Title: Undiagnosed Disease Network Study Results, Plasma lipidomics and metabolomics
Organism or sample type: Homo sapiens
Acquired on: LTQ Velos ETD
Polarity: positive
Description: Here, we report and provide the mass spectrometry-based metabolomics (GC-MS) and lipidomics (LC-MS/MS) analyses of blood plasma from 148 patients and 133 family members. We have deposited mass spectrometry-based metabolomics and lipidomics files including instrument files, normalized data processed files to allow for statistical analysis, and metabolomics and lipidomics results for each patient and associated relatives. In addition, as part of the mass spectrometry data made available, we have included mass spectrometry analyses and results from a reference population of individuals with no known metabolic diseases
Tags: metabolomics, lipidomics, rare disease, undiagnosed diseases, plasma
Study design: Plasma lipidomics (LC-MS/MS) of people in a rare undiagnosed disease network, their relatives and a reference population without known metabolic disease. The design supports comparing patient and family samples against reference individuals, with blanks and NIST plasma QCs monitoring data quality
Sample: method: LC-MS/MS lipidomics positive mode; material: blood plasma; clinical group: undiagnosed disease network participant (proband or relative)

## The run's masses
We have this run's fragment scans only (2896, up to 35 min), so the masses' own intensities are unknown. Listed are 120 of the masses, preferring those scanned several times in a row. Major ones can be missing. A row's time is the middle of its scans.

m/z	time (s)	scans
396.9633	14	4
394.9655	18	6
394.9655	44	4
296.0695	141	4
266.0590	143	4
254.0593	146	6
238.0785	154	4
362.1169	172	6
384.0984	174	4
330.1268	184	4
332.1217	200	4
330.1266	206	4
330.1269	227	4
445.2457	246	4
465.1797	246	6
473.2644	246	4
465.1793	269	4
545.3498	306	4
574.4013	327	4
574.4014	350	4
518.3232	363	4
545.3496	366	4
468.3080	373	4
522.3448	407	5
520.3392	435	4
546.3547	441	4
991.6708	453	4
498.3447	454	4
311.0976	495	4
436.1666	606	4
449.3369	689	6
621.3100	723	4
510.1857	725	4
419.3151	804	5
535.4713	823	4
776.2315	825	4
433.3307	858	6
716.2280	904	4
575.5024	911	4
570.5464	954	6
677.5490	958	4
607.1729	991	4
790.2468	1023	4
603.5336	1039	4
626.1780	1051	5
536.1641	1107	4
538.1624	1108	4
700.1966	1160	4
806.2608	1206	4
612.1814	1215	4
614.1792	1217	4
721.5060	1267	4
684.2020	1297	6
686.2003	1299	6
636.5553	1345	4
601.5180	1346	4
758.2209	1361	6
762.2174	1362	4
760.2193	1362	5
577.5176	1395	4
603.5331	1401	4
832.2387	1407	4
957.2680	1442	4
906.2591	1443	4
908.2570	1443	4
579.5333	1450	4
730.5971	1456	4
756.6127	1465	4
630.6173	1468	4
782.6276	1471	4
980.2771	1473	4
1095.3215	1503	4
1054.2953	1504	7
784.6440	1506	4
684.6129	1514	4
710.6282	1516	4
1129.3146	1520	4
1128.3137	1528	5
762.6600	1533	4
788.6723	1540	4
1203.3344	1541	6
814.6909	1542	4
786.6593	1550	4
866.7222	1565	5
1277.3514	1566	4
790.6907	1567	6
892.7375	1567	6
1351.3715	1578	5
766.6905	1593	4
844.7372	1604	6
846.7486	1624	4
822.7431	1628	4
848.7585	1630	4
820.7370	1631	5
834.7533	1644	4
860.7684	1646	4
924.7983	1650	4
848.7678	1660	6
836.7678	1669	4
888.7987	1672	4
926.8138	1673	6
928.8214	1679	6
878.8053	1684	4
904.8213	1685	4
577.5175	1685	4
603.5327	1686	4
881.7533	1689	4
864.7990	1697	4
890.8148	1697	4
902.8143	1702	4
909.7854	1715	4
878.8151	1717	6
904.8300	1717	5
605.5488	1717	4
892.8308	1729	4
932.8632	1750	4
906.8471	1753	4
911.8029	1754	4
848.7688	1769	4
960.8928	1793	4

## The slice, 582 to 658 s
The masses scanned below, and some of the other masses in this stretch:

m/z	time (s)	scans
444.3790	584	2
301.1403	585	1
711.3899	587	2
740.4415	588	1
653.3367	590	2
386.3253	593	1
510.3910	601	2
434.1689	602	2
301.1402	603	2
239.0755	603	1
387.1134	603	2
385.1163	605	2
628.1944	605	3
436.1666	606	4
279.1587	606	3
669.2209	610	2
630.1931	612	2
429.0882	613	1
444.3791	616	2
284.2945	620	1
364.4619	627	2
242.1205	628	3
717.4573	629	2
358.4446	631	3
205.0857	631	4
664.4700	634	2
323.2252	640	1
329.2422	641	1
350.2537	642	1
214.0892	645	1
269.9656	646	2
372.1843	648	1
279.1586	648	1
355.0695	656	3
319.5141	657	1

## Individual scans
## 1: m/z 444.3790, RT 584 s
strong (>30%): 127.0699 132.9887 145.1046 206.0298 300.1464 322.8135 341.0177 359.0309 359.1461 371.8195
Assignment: Reads as siloxane background ion. This scan alone may not settle the call.

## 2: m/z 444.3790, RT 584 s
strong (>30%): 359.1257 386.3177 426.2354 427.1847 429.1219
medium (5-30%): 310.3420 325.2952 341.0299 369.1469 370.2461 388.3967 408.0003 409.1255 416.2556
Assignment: Reads as siloxane background ion. This scan alone may not settle the call.

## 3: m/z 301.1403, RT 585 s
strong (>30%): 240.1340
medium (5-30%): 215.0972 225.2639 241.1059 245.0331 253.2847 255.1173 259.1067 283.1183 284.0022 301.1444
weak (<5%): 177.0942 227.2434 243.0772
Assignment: Ion formula C16H22NaO4+; adduct and structure open. Another ion of the same compound would help confirm this.

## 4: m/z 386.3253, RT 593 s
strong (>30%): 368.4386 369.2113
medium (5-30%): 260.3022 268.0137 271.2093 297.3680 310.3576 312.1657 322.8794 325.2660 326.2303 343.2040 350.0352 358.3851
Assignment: Tentative composition C22H44NO4+. This scan alone may not settle the call. Much of the strong signal is not assigned to this ion.

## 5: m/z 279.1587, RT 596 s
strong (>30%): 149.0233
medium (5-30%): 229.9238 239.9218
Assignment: Likely formula C16H22O4 ([M+H]+, ion C16H23O4+). Class: Benzene and substituted derivatives.
Peaks: 149.0233 C8H5O3+

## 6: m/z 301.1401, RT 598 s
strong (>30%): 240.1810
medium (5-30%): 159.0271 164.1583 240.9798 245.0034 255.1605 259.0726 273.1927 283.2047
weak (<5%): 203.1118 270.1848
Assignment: Ion formula C16H22NaO4+; adduct and structure open. Another ion of the same compound would help confirm this. Much of the strong signal is not assigned to this ion.

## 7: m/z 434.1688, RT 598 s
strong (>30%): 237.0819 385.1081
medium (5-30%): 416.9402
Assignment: Tentative composition C22H26F2N3O2S+. This scan alone may not settle the call.

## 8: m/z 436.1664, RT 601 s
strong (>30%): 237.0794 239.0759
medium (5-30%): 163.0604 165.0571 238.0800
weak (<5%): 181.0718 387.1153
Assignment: Tentative composition C24H23FN3O4+. This scan alone may not settle the call.

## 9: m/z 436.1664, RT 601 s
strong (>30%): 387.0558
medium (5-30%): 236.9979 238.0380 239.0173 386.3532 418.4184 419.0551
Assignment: Tentative composition C24H23FN3O4+. This scan alone may not settle the call. Much of the strong signal is not assigned to this ion.

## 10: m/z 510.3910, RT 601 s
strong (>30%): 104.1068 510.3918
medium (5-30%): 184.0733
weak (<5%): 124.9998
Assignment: Probably LPC O-18:0, C26H56NO6P, as [M+H]+.
Peaks: 104.1068 C5H14NO+ | 184.0733 C5H15NO4P+ | 510.3918 C26H57NO6P+ (precursor)

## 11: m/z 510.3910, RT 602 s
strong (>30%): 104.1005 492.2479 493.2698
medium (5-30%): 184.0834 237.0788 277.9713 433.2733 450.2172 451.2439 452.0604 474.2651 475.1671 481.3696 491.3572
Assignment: Tentative composition C26H57NO6P+. Much of the strong signal is not assigned to this ion.

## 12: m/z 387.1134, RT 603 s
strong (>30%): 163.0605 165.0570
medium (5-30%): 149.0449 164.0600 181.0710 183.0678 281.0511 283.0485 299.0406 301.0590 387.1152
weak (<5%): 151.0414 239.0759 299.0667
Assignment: Formula candidates: C16H24N2O5PS+, score 0.09. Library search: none.

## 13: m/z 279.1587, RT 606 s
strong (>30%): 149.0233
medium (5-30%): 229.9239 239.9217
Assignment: Likely formula C16H22O4 ([M+H]+, ion C16H23O4+). Class: Benzene and substituted derivatives.
Peaks: 149.0233 C8H5O3+

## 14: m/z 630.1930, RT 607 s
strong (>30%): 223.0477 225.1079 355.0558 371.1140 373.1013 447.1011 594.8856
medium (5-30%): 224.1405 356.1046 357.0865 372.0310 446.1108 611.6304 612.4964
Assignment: Tentative composition C29H37BrN5O6+. This scan alone may not settle the call.
Peaks: 223.0477 C10H9NO5+• | 224.1405 C13H20O3+• | 225.1079 C7H17N2O6+ | 355.0558 C17H16BrN4+ | 372.0310 C12H15BrN5O4+ | 446.1108 C26H25BrNO+ | 447.1011 C20H24BrN4O3+

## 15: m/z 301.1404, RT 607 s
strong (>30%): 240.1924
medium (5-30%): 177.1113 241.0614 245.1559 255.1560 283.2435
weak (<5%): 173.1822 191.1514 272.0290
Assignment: Tentative composition C16H22NaO4+. This scan alone may not settle the call. Much of the strong signal is not assigned to this ion.

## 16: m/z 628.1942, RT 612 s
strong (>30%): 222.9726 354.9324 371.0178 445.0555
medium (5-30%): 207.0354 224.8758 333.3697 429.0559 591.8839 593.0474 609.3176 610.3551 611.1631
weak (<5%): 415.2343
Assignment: Reads as siloxane background ion. This scan alone may not settle the call.

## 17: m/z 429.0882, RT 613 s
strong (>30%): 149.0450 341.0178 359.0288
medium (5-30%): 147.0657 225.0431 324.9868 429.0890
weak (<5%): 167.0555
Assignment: Reads as siloxane background ion.

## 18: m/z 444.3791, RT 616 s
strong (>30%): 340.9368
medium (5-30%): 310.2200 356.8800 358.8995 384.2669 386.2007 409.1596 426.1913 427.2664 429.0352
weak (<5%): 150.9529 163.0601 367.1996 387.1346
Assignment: Reads as siloxane background ion. This scan alone may not settle the call.

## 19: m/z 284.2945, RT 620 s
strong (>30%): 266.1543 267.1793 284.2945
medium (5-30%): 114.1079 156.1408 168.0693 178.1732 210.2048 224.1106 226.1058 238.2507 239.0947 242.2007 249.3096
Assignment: Tentative composition C18H38NO+. Much of the strong signal is not assigned to this ion.

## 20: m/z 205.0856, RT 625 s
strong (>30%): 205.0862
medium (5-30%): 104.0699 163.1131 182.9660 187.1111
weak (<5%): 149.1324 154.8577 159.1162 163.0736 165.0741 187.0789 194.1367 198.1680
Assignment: Tentative composition C12H13O3+. This scan alone may not settle the call.

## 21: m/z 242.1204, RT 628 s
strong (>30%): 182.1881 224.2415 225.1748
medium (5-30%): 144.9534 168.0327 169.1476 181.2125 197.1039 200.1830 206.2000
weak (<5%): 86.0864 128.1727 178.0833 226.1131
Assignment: Tentative composition C12H20NO2S+. This scan alone may not settle the call. Much of the strong signal is not assigned to this ion.

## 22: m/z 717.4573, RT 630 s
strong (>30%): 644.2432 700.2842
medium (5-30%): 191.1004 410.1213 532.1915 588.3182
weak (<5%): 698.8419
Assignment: Tentative composition C42H61N4O6+. This scan alone may not settle the call. Much of the strong signal is not assigned to this ion.

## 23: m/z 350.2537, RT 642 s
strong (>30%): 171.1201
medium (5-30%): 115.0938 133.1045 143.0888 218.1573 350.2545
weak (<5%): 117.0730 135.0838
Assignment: Formula candidates: C18H40NOS2+, score 0.15. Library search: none.

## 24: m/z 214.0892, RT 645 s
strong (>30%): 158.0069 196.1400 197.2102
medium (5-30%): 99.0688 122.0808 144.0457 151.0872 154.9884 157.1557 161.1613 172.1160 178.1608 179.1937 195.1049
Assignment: By mass alone: 151.0872 C8H11N2O+. No confident formula. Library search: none.

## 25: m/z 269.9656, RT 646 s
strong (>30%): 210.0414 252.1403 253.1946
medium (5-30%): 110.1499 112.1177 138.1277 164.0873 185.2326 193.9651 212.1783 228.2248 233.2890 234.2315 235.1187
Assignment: Reads as inorganic or metal-containing ion. This scan alone may not settle the call.

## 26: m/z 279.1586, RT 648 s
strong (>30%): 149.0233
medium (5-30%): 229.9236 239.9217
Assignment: Likely formula C16H22O4 ([M+H]+, ion C16H23O4+). Class: Benzene and substituted derivatives.
Peaks: 149.0233 C8H5O3+

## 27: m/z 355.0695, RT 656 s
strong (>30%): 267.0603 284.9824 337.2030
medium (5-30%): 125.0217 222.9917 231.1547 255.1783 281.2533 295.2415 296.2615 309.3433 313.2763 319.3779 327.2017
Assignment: Reads as siloxane background ion. This scan alone may not settle the call.

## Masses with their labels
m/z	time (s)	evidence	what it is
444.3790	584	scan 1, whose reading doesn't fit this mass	unknown
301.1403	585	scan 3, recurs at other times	probably C16H22NaO4+ (perhaps background, or a peak's tail)
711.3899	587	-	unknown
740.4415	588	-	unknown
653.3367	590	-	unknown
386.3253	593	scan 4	tentatively C22H44NO4+ (the spectrum may be mixed)
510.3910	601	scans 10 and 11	likely LPC O-18:0, C26H56NO6P [M+H]+
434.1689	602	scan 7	tentatively C22H26F2N3O2S+
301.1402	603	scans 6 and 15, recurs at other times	probably C16H22NaO4+ (the spectrum may be mixed) (perhaps background, or a peak's tail)
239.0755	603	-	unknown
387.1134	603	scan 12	unknown
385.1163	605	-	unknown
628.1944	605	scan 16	probably a siloxane background ion
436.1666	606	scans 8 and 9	tentatively C24H23FN3O4+
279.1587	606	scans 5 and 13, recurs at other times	probably C16H22O4 [M+H]+ (perhaps background, or a peak's tail)
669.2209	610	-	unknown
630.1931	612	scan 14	tentatively C29H37BrN5O6+
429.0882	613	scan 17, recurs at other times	probably a siloxane background ion (perhaps background, or a peak's tail)
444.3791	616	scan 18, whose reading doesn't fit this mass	unknown
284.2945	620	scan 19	tentatively C18H38NO+ (the spectrum may be mixed)
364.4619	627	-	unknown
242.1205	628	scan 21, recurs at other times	tentatively C12H20NO2S+ (the spectrum may be mixed) (perhaps background, or a peak's tail)
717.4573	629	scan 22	tentatively C42H61N4O6+ (the spectrum may be mixed)
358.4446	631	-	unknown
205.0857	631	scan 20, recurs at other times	tentatively C12H13O3+ (perhaps background, or a peak's tail)
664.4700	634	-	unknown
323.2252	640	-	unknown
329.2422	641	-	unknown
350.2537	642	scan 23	unknown
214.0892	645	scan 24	unknown
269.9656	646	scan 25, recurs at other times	probably an inorganic or metal-containing ion (perhaps background, or a peak's tail)
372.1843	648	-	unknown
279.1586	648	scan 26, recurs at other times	probably C16H22O4 [M+H]+ (perhaps background, or a peak's tail)
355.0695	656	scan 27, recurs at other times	probably a siloxane background ion (perhaps background, or a peak's tail)
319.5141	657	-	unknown